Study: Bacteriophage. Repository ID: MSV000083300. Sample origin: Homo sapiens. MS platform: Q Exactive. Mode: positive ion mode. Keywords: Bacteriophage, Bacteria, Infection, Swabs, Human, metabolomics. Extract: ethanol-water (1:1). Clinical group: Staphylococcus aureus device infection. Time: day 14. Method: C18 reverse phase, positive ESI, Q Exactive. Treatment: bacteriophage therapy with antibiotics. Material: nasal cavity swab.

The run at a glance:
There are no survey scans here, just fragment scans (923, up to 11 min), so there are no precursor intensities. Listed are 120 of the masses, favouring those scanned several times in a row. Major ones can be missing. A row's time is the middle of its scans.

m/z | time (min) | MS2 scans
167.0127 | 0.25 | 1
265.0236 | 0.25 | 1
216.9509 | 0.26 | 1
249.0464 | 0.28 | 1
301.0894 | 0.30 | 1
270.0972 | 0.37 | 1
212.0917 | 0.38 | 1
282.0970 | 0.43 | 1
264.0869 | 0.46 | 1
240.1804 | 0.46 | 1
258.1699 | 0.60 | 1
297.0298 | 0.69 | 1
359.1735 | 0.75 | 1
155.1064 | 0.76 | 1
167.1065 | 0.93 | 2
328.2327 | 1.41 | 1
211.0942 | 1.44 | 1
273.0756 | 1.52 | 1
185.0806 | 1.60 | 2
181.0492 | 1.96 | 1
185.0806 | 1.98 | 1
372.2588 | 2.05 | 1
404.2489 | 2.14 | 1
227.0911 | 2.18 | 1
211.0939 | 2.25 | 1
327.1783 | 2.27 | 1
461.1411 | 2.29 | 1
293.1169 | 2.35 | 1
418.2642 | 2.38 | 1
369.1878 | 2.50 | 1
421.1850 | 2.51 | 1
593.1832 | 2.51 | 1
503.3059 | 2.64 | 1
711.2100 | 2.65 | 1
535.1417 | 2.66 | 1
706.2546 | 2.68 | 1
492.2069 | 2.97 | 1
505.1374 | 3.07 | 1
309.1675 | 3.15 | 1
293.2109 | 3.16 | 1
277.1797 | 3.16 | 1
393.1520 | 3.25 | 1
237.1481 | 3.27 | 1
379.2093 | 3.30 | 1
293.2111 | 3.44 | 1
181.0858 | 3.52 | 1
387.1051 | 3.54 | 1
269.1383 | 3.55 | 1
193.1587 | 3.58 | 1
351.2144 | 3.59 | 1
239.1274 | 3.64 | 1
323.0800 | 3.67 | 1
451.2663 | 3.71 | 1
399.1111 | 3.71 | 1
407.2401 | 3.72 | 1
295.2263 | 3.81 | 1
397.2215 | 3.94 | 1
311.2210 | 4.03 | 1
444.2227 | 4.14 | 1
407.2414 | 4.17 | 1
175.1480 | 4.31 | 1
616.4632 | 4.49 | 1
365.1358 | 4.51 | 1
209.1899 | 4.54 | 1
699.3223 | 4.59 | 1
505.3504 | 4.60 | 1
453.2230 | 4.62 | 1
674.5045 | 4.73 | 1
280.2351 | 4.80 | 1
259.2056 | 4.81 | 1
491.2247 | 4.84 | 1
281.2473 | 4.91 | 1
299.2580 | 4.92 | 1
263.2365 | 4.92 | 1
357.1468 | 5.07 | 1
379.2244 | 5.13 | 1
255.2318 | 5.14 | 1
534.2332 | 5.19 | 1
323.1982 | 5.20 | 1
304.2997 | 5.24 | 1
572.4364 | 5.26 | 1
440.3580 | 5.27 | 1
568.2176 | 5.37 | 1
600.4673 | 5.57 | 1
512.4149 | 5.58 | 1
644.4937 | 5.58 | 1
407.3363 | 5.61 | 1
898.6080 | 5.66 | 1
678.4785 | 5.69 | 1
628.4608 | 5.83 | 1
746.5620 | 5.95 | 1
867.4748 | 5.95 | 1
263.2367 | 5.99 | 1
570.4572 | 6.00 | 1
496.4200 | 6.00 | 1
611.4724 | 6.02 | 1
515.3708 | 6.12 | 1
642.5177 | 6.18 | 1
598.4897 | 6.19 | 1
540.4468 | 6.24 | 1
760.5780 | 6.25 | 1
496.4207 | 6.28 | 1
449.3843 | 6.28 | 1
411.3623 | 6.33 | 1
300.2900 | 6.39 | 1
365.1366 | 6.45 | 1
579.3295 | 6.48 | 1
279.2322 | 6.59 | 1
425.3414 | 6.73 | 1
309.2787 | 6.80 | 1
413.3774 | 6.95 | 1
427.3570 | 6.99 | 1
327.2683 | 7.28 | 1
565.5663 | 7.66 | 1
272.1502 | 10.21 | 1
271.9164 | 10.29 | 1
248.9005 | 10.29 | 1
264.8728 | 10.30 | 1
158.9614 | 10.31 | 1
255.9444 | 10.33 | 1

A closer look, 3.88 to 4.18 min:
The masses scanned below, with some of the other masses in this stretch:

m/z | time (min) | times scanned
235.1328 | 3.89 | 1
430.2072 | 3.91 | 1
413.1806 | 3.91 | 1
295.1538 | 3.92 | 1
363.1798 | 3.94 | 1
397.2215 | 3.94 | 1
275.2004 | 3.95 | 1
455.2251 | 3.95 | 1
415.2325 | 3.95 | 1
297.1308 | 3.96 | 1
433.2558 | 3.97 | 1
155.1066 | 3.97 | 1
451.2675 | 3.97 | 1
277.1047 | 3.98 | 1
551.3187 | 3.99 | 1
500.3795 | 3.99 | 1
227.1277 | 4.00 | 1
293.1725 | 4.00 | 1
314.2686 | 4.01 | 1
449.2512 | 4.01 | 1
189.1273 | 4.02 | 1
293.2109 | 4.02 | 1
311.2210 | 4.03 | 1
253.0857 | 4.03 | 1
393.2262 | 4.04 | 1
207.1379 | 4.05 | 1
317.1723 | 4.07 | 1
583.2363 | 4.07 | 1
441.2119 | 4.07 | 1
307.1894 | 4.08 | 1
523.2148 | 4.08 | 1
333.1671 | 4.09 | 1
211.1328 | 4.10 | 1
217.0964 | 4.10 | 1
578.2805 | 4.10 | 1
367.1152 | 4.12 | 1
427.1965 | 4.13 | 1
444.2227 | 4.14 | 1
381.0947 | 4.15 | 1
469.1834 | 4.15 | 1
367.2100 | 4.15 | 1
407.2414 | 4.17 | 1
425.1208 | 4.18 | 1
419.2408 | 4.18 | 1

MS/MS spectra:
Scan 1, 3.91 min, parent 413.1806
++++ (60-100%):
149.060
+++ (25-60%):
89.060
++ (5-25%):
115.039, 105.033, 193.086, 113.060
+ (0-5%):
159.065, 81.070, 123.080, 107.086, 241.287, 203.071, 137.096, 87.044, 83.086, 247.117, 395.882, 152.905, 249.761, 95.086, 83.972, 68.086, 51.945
C20H29O9+; most likely C20H28O9 as [M+H]+. No structure assigned.
Peak formulas, by exact mass:
  m/z 193.086 C11H13O3+
  m/z 149.060 C9H9O2+
  m/z 115.039 C5H7O3+
  m/z 113.060 C6H9O2+
  m/z 105.033 C7H5O+
  m/z 89.060 C4H9O2+

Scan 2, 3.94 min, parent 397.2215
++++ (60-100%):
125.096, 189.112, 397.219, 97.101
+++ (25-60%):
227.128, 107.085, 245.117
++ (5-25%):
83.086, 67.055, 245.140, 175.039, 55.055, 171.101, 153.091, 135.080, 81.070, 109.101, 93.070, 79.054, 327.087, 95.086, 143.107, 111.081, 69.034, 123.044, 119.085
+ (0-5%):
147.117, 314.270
Candidate ion formulas, none certain: C21H33O7+, score 0.59. Under C21H33O7+: fragments: 227.128 C12H19O4+, 189.112 C9H17O4+, 175.039 C10H7O3+, 171.101 C9H15O3+, 153.091 C9H13O2+, 147.117 C11H15+, 143.107 C8H15O2+, 135.080 C9H11O+, 125.096 C8H13O+, 123.044 C7H7O2+, 119.085 C9H11+, 111.081 C7H11O+, 109.101 C8H13+, 107.085 C8H11+, 97.101 C7H13+, 95.086 C7H11+, 93.070 C7H9+, 83.086 C6H11+, 81.070 C6H9+, 79.054 C6H7+, 69.034 C4H5O+, 67.055 C5H7+, 55.055 C4H7+. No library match.

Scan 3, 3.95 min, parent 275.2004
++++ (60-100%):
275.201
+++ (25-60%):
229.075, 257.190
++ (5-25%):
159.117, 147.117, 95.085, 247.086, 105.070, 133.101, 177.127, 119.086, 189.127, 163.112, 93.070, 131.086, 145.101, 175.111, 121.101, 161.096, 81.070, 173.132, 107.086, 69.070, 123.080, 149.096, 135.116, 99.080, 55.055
Ion formula C18H27O2+; adduct and structure open.
Peak formulas, by exact mass:
  m/z 275.201 C18H27O2+ precursor
  m/z 257.190 C18H25O+ (loss of H2O)
  m/z 189.127 C13H17O+ (loss of C5H10O)
  m/z 177.127 C12H17O+ (loss of C6H10O)
  m/z 175.111 C12H15O+
  m/z 173.132 C13H17+
  m/z 163.112 C11H15O+
  m/z 161.096 C11H13O+
  m/z 159.117 C12H15+
  m/z 149.096 C10H13O+
  m/z 147.117 C11H15+
  m/z 145.101 C11H13+
  m/z 135.116 C10H15+
  m/z 133.101 C10H13+
  m/z 131.086 C10H11+
  m/z 123.080 C8H11O+
  m/z 121.101 C9H13+
  m/z 119.086 C9H11+
  m/z 107.086 C8H11+
  m/z 105.070 C8H9+
  m/z 99.080 C6H11O+
  m/z 95.085 C7H11+
  m/z 93.070 C7H9+
  m/z 81.070 C6H9+
  m/z 69.070 C5H9+
  m/z 55.055 C4H7+

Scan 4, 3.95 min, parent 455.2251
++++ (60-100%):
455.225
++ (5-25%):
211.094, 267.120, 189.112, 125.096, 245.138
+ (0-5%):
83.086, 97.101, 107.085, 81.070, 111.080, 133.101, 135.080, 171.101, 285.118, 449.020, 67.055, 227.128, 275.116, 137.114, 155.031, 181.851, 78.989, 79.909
Ion formula probably C21H36NaO9+.
Peak formulas, by exact mass:
  m/z 455.225 C21H36NaO9+ precursor
  m/z 285.118 C10H21O9+
  m/z 267.120 C12H20NaO5+
  m/z 245.138 C12H21O5+
  m/z 211.094 C9H16NaO4+
  m/z 189.112 C9H17O4+
  m/z 171.101 C9H15O3+
  m/z 135.080 C9H11O+
  m/z 133.101 C10H13+
  m/z 125.096 C8H13O+
  m/z 111.080 C7H11O+
  m/z 107.085 C8H11+
  m/z 97.101 C7H13+
  m/z 83.086 C6H11+
  m/z 81.070 C6H9+
  m/z 67.055 C5H7+

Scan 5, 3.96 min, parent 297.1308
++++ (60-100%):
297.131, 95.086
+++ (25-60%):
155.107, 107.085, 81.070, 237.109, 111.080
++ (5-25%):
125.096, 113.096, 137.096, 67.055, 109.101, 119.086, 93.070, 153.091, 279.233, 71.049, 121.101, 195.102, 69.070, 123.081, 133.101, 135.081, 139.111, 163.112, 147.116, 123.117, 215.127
C13H22NaO6+; most likely C13H22O6 as [M+Na]+. No structure assigned. This scan alone may not settle the call.
Structure candidates for C13H22O6 [M+Na]+, most likely first:
  (3,5-diacetyloxy-2,4-dimethylpentyl) acetate, CC(=O)OCC(C)C(OC(C)=O)C(C)COC(C)=O, p=0.04
  2,2-bis(acetyloxymethyl)pentyl acetate, CCCC(COC(C)=O)(COC(C)=O)COC(C)=O, p=0.03
  4,7-diacetyloxyheptyl acetate, CC(=O)OCCCC(CCCOC(C)=O)OC(C)=O, p=0.03
  not listed, p=0.90
Peak formulas, by exact mass:
  m/z 297.131 C13H22NaO6+ precursor
  m/z 237.109 C11H18NaO4+ (loss of C2H4O2)
  m/z 215.127 C11H19O4+ (loss of C2H3NaO2)
  m/z 195.102 C11H15O3+
  m/z 163.112 C11H15O+
  m/z 155.107 C9H15O2+
  m/z 153.091 C9H13O2+
  m/z 147.116 C11H15+
  m/z 139.111 C9H15O+
  m/z 137.096 C9H13O+
  m/z 135.081 C9H11O+
  m/z 133.101 C10H13+
  m/z 125.096 C8H13O+
  m/z 123.117 C9H15+
  m/z 123.081 C8H11O+
  m/z 121.101 C9H13+
  m/z 119.086 C9H11+
  m/z 113.096 C7H13O+
  m/z 111.080 C7H11O+
  m/z 109.101 C8H13+
  m/z 107.085 C8H11+
  m/z 95.086 C7H11+
  m/z 93.070 C7H9+
  m/z 81.070 C6H9+
  m/z 71.049 C4H7O+
  m/z 69.070 C5H9+
  m/z 67.055 C5H7+

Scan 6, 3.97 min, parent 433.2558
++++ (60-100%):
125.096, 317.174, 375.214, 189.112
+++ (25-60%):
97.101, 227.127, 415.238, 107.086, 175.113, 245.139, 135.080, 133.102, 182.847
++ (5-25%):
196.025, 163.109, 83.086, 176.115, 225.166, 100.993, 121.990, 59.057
Small ions: 135.080 C9H11O+, 133.102 C10H13+, 125.096 C8H13O+, 107.086 C8H11+, 97.101 C7H13+, 83.086 C6H11+. No confident formula. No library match.

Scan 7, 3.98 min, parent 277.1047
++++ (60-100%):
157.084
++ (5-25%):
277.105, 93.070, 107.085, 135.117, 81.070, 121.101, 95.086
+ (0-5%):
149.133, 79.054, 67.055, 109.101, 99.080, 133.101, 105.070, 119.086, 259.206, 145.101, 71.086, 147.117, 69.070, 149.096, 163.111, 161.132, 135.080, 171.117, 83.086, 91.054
C13H18NaO5+; most likely C13H18O5 as [M+Na]+. No structure assigned.
Peak formulas, by exact mass:
  m/z 277.105 C13H18NaO5+ precursor
  m/z 157.084 C6H14NaO3+
  m/z 149.133 C11H17+
  m/z 135.117 C10H15+
  m/z 121.101 C9H13+
  m/z 107.085 C8H11+
  m/z 95.086 C7H11+
  m/z 93.070 C7H9+
  m/z 81.070 C6H9+
  m/z 79.054 C6H7+

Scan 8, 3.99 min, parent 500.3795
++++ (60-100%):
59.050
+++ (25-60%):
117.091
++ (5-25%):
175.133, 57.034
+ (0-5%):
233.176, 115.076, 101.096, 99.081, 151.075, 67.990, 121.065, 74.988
Likely PPG (8), CC(O)COC(C)COC(C)COC(C)COC(C)COC(C)COC(C)COC(C)CO (C24H50O9, [M+NH4]+). Likely class: Organooxygen compounds.
Structure candidates for C24H50O9 [M+NH4]+, most likely first:
  PPG (8), CC(O)COC(C)COC(C)COC(C)COC(C)COC(C)COC(C)COC(C)CO, p=0.72
  CC(O)COC(C)COC(C)COC(C)COCC(C)OCC(C)OCC(C)OCC(C)O, p=0.06
  not listed, p=0.22
Peak formulas, by exact mass:
  m/z 175.133 C9H19O3+
  m/z 117.091 C6H13O2+
  m/z 59.050 C3H7O+
  m/z 57.034 C3H5O+

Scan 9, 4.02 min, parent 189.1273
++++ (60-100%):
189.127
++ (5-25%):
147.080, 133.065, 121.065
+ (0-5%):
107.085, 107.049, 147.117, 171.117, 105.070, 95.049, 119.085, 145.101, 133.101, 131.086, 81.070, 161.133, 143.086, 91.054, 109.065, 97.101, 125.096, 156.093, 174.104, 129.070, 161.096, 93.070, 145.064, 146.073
Ion formula C13H17O+; adduct and structure open.
Peak formulas, by exact mass:
  m/z 189.127 C13H17O+ precursor
  m/z 171.117 C13H15+ (loss of H2O)
  m/z 161.133 C12H17+ (loss of CO)
  m/z 161.096 C11H13O+ (loss of C2H4)
  m/z 147.117 C11H15+ (loss of C2H2O)
  m/z 147.080 C10H11O+ (loss of C3H6)
  m/z 145.101 C11H13+ (loss of C2H4O)
  m/z 143.086 C11H11+ (loss of C2H6O)
  m/z 133.101 C10H13+ (loss of C3H4O)
  m/z 133.065 C9H9O+ (loss of C4H8)
  m/z 131.086 C10H11+ (loss of C3H6O)
  m/z 129.070 C10H9+ (loss of C3H8O)
  m/z 125.096 C8H13O+ (loss of C5H4)
  m/z 121.065 C8H9O+ (loss of C5H8)
  m/z 119.085 C9H11+ (loss of C4H6O)
  m/z 109.065 C7H9O+ (loss of C6H8)
  m/z 107.085 C8H11+ (loss of C5H6O)
  m/z 107.049 C7H7O+ (loss of C6H10)
  m/z 105.070 C8H9+ (loss of C5H8O)
  m/z 97.101 C7H13+ (loss of C6H4O)
  m/z 95.049 C6H7O+ (loss of C7H10)
  m/z 91.054 C7H7+ (loss of C6H10O)
  m/z 81.070 C6H9+

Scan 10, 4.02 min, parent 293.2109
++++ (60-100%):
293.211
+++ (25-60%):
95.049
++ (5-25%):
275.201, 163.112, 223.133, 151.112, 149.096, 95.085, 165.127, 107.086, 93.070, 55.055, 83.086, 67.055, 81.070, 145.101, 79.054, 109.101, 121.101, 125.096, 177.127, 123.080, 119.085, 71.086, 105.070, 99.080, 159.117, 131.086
Ion formula C18H29O3+; adduct and structure open.
Peak formulas, by exact mass:
  m/z 293.211 C18H29O3+ precursor
  m/z 275.201 C18H27O2+ (loss of H2O)
  m/z 223.133 C13H19O3+ (loss of C5H10)
  m/z 177.127 C12H17O+
  m/z 165.127 C11H17O+
  m/z 163.112 C11H15O+
  m/z 159.117 C12H15+
  m/z 151.112 C10H15O+
  m/z 149.096 C10H13O+
  m/z 145.101 C11H13+
  m/z 131.086 C10H11+
  m/z 125.096 C8H13O+
  m/z 123.080 C8H11O+
  m/z 121.101 C9H13+
  m/z 119.085 C9H11+
  m/z 109.101 C8H13+
  m/z 107.086 C8H11+
  m/z 105.070 C8H9+
  m/z 99.080 C6H11O+
  m/z 95.085 C7H11+
  m/z 95.049 C6H7O+
  m/z 93.070 C7H9+
  m/z 83.086 C6H11+
  m/z 81.070 C6H9+
  m/z 79.054 C6H7+
  m/z 71.086 C5H11+
  m/z 67.055 C5H7+
  m/z 55.055 C4H7+

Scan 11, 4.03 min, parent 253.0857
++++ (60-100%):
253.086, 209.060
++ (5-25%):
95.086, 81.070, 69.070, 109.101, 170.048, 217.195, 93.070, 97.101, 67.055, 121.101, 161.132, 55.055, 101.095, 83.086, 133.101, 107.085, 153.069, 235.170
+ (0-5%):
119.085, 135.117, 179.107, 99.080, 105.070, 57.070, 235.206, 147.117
C16H13O3+; most likely C16H12O3 as [M+H]+. No structure assigned.

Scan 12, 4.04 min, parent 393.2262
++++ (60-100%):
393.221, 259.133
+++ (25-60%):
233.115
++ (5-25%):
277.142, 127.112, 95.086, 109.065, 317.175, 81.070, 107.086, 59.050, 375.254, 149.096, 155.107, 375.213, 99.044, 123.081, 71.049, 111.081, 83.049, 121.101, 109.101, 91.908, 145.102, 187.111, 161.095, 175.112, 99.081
Small ions: 155.107 C9H15O2+, 149.096 C10H13O+, 127.112 C8H15O+, 123.081 C8H11O+, 121.101 C9H13+, 111.081 C7H11O+, 109.101 C8H13+, 109.065 C7H9O+, 107.086 C8H11+, 99.081 C6H11O+, 99.044 C5H7O2+, 95.086 C7H11+, 83.049 C5H7O+, 81.070 C6H9+, 71.049 C4H7O+, 59.050 C3H7O+. No confident formula. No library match.

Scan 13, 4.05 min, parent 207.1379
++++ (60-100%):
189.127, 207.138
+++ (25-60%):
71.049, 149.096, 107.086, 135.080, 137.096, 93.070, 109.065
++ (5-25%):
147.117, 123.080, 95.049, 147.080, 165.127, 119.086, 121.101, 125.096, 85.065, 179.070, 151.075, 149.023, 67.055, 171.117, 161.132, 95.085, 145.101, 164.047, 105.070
C13H19O2+; most likely C13H18O2 as [M+H]+. No structure assigned.
Peak formulas, by exact mass:
  m/z 207.138 C13H19O2+ precursor
  m/z 189.127 C13H17O+ (loss of H2O)
  m/z 171.117 C13H15+ (loss of 2 H2O)
  m/z 165.127 C11H17O+ (loss of C2H2O)
  m/z 161.132 C12H17+ (loss of CH2O2)
  m/z 151.075 C9H11O2+ (loss of C4H8)
  m/z 149.096 C10H13O+ (loss of C3H6O)
  m/z 147.117 C11H15+ (loss of C2H4O2)
  m/z 147.080 C10H11O+ (loss of C3H8O)
  m/z 145.101 C11H13+ (loss of C2H6O2)
  m/z 137.096 C9H13O+ (loss of C4H6O)
  m/z 135.080 C9H11O+ (loss of C4H8O)
  m/z 125.096 C8H13O+ (loss of C5H6O)
  m/z 123.080 C8H11O+ (loss of C5H8O)
  m/z 121.101 C9H13+ (loss of C4H6O2)
  m/z 119.086 C9H11+ (loss of C4H8O2)
  m/z 109.065 C7H9O+ (loss of C6H10O)
  m/z 107.086 C8H11+
  m/z 105.070 C8H9+
  m/z 95.085 C7H11+
  m/z 95.049 C6H7O+
  m/z 93.070 C7H9+
  m/z 85.065 C5H9O+
  m/z 71.049 C4H7O+
  m/z 67.055 C5H7+

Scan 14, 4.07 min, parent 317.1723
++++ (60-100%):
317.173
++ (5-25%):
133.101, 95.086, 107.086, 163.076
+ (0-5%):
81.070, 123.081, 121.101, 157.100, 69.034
Ion formula probably C17H26NaO4+.
Structure candidates for C17H26O4 [M+Na]+, most likely first:
  Cochliobolin B, CC(=O)OCC1C2C(C(=O)O)=C(C)C1(C)CCC2C(C)C, p=0.12
  Phytuberin, CC(=O)OC(C)(C)C1CCC2(C)COC3(C)C=COC23C1, p=0.03
  not listed, p=0.85
Peak formulas, by exact mass:
  m/z 317.173 C17H26NaO4+ precursor
  m/z 163.076 C10H11O2+
  m/z 157.100 C12H13+
  m/z 133.101 C10H13+
  m/z 123.081 C8H11O+
  m/z 121.101 C9H13+
  m/z 107.086 C8H11+
  m/z 95.086 C7H11+
  m/z 81.070 C6H9+
  m/z 69.034 C4H5O+

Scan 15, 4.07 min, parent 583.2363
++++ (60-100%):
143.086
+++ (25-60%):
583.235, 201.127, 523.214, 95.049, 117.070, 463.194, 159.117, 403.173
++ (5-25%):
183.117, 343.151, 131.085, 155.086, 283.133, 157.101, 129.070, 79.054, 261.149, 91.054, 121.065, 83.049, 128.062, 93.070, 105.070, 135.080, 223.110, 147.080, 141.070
Ion formula probably C26H40NaO13+.
Peak formulas, by exact mass:
  m/z 583.235 C26H40NaO13+ precursor
  m/z 523.214 C24H36NaO11+ (loss of C2H4O2)
  m/z 463.194 C22H32NaO9+
  m/z 403.173 C20H28NaO7+
  m/z 343.151 C18H24NaO5+
  m/z 283.133 C18H19O3+
  m/z 261.149 C16H21O3+
  m/z 223.110 C14H16NaO+
  m/z 201.127 C14H17O+
  m/z 183.117 C14H15+
  m/z 159.117 C12H15+
  m/z 157.101 C12H13+
  m/z 155.086 C12H11+
  m/z 147.080 C10H11O+
  m/z 143.086 C11H11+
  m/z 141.070 C11H9+
  m/z 135.080 C9H11O+
  m/z 131.085 C10H11+
  m/z 129.070 C10H9+
  m/z 128.062 C10H8+•
  m/z 121.065 C8H9O+
  m/z 117.070 C9H9+
  m/z 105.070 C8H9+
  m/z 95.049 C6H7O+
  m/z 93.070 C7H9+
  m/z 91.054 C7H7+
  m/z 83.049 C5H7O+
  m/z 79.054 C6H7+

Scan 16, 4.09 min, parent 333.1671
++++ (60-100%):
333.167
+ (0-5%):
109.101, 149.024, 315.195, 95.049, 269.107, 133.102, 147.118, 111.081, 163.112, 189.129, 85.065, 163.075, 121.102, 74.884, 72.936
Ion formula probably C17H26NaO5+.
Structure candidates for C17H26O5 [M+Na]+, most likely first:
  3-Hydroxy-6,8-dimethoxy-7(11)-eremophilen-12,8-olide, COC1C2=C(C)C(=O)OC2(OC)CC2CCC(O)C(C)C21C, p=0.11
  CC(C)CC12CCC3C(C)CCC4CC(=O)OC(O1)C43OO2, p=0.03
  not listed, p=0.86
Peak formulas, by exact mass:
  m/z 333.167 C17H26NaO5+ precursor
  m/z 163.112 C11H15O+
  m/z 163.075 C10H11O2+
  m/z 149.024 C8H5O3+
  m/z 147.118 C11H15+
  m/z 133.102 C10H13+
  m/z 121.102 C9H13+
  m/z 111.081 C7H11O+
  m/z 109.101 C8H13+
  m/z 95.049 C6H7O+
  m/z 85.065 C5H9O+

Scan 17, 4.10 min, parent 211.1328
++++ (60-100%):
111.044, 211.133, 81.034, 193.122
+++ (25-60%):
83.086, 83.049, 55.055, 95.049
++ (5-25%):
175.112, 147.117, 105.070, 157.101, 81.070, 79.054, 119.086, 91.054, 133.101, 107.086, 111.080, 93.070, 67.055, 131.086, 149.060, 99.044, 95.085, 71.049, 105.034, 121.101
Ion formula C12H19O3+; adduct and structure open.
Peak formulas, by exact mass:
  m/z 211.133 C12H19O3+ precursor
  m/z 193.122 C12H17O2+ (loss of H2O)
  m/z 175.112 C12H15O+ (loss of 2 H2O)
  m/z 157.101 C12H13+ (loss of 3 H2O)
  m/z 149.060 C9H9O2+
  m/z 147.117 C11H15+ (loss of CH2O2 + H2O)
  m/z 133.101 C10H13+ (loss of C2H6O3)
  m/z 131.086 C10H11+
  m/z 121.101 C9H13+ (loss of C3H6O3)
  m/z 119.086 C9H11+ (loss of C3H8O3)
  m/z 111.080 C7H11O+
  m/z 111.044 C6H7O2+
  m/z 107.086 C8H11+
  m/z 105.070 C8H9+
  m/z 105.034 C7H5O+
  m/z 99.044 C5H7O2+
  m/z 95.085 C7H11+
  m/z 95.049 C6H7O+
  m/z 93.070 C7H9+
  m/z 91.054 C7H7+
  m/z 83.086 C6H11+
  m/z 83.049 C5H7O+
  m/z 81.070 C6H9+
  m/z 81.034 C5H5O+
  m/z 79.054 C6H7+
  m/z 71.049 C4H7O+
  m/z 67.055 C5H7+
  m/z 55.055 C4H7+

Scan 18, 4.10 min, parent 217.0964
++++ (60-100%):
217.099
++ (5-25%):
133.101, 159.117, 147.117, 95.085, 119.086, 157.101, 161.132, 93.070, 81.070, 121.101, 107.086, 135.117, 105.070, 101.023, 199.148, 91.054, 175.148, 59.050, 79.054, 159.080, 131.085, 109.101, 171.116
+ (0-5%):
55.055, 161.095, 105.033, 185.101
Small ions: 133.101 C10H13+, 131.085 C10H11+, 121.101 C9H13+, 119.086 C9H11+, 109.101 C8H13+, 107.086 C8H11+, 105.070 C8H9+, 95.085 C7H11+, 93.070 C7H9+, 91.054 C7H7+, 81.070 C6H9+, 79.054 C6H7+, 59.050 C3H7O+. Possible markers: 91.054 (benzyl or tropylium). No confident formula. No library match.

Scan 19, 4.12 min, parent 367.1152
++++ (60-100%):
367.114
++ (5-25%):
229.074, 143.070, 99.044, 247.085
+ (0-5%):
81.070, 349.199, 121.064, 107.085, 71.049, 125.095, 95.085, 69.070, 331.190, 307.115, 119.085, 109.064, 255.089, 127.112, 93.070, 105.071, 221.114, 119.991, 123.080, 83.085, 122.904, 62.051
Ion formula probably C19H20NaO6+.
Peak formulas, by exact mass:
  m/z 367.114 C19H20NaO6+ precursor
  m/z 143.070 C7H11O3+
  m/z 127.112 C8H15O+
  m/z 125.095 C8H13O+
  m/z 123.080 C8H11O+
  m/z 121.064 C8H9O+
  m/z 119.085 C9H11+
  m/z 109.064 C7H9O+
  m/z 107.085 C8H11+
  m/z 105.071 C8H9+
  m/z 99.044 C5H7O2+
  m/z 95.085 C7H11+
  m/z 93.070 C7H9+
  m/z 83.085 C6H11+
  m/z 81.070 C6H9+
  m/z 71.049 C4H7O+
  m/z 69.070 C5H9+

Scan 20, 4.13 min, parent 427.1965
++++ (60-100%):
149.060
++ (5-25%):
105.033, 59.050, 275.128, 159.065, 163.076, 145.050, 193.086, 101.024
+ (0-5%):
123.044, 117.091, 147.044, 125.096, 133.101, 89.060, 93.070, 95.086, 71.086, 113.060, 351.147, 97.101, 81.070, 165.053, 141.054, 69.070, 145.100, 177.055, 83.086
Ion formula probably C21H31O9+. Another ion of the same compound would help confirm this.
Peak formulas, by exact mass:
  m/z 275.128 C16H19O4+
  m/z 193.086 C11H13O3+
  m/z 163.076 C10H11O2+
  m/z 159.065 C7H11O4+
  m/z 149.060 C9H9O2+
  m/z 147.044 C9H7O2+
  m/z 145.050 C6H9O4+
  m/z 133.101 C10H13+
  m/z 125.096 C8H13O+
  m/z 123.044 C7H7O2+
  m/z 117.091 C6H13O2+
  m/z 105.033 C7H5O+
  m/z 101.024 C4H5O3+
  m/z 59.050 C3H7O+

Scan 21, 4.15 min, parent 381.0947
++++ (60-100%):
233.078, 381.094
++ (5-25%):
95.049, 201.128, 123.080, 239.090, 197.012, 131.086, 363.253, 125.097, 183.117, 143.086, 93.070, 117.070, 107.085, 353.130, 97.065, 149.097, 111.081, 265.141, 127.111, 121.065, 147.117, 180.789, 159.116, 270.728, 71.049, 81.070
C19H18NaO7+; most likely C19H18O7 as [M+Na]+. No structure assigned. This scan alone may not settle the call.
Peak formulas, by exact mass:
  m/z 381.094 C19H18NaO7+ precursor
  m/z 233.078 C11H14NaO4+
  m/z 183.117 C14H15+
  m/z 159.116 C12H15+
  m/z 149.097 C10H13O+
  m/z 147.117 C11H15+
  m/z 143.086 C11H11+
  m/z 131.086 C10H11+
  m/z 125.097 C8H13O+
  m/z 123.080 C8H11O+
  m/z 121.065 C8H9O+
  m/z 117.070 C9H9+
  m/z 111.081 C7H11O+
  m/z 107.085 C8H11+
  m/z 97.065 C6H9O+
  m/z 95.049 C6H7O+
  m/z 93.070 C7H9+
  m/z 81.070 C6H9+
  m/z 71.049 C4H7O+

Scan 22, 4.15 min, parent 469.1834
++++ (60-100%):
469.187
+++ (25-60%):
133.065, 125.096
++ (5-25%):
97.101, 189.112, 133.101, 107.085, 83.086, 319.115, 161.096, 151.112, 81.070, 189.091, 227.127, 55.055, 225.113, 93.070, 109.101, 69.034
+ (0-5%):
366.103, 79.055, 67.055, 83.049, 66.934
Small ions: 151.112 C10H15O+, 133.101 C10H13+, 125.096 C8H13O+, 109.101 C8H13+, 107.085 C8H11+, 97.101 C7H13+, 93.070 C7H9+, 83.086 C6H11+, 83.049 C5H7O+, 81.070 C6H9+, 69.034 C4H5O+, 55.055 C4H7+. No confident formula. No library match.

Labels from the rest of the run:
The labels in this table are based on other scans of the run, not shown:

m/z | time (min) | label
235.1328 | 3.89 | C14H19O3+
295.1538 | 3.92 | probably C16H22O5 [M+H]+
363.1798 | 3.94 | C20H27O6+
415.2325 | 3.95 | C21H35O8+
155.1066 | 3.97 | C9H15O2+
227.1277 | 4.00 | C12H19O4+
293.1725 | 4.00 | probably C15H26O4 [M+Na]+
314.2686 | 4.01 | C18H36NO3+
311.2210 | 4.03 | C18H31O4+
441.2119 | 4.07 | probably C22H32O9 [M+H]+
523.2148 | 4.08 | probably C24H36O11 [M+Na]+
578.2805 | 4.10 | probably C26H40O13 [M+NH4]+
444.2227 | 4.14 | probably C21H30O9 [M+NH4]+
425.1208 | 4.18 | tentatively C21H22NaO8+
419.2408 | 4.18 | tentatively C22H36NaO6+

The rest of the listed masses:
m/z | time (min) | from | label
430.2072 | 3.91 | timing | probably [M+NH4]+ of the molecule that gives 413.1806 (C20H28O9)
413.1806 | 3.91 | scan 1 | probably C20H28O9 [M+H]+
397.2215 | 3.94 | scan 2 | unassigned
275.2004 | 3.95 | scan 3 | C18H27O2+
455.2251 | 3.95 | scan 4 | tentatively C21H36NaO9+
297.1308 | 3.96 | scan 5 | probably C13H22O6 [M+Na]+
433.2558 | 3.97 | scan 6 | unassigned
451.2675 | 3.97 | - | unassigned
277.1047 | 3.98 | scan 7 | probably C13H18O5 [M+Na]+
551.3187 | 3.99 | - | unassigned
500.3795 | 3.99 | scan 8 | likely PPG (8), C24H50O9 [M+NH4]+, usually a lab contaminant
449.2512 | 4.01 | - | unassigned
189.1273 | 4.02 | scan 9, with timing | probably [M+H-H2O]+ of the molecule that gives 207.1379 (C13H18O2)
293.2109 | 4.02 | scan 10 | C18H29O3+
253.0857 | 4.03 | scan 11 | probably C16H12O3 [M+H]+
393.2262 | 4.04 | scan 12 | unassigned
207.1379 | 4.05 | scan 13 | probably C13H18O2 [M+H]+
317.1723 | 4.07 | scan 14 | tentatively C17H26NaO4+
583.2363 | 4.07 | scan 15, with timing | probably [M+Na]+ of the molecule that gives 578.2805 (C26H40O13)
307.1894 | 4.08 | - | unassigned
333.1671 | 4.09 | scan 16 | tentatively C17H26NaO5+
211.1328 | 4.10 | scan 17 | C12H19O3+
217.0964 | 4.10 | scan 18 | unassigned
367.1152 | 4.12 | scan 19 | tentatively C19H20NaO6+
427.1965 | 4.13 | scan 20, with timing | probably [M+H]+ of the molecule that gives 444.2227 (C21H30O9)
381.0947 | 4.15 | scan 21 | probably C19H18O7 [M+Na]+
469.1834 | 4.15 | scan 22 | unassigned
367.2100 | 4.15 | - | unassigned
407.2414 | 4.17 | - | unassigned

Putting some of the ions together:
- At 3.91 min, 2 masses probably come from one molecule, C20H28O9: 413.1806 [M+H]+ and 430.2072 [M+NH4]+.
- At 4.05 min, 2 masses probably come from one molecule, C13H18O2: 207.1379 [M+H]+ and 189.1273 [M+H-H2O]+.
- At 4.10 min, 2 masses probably come from one molecule, C26H40O13: 578.2805 [M+NH4]+ and 583.2363 [M+Na]+.
- At 4.14 min, 2 masses probably come from one molecule, C21H30O9: 444.2227 [M+NH4]+ and 427.1965 [M+H]+.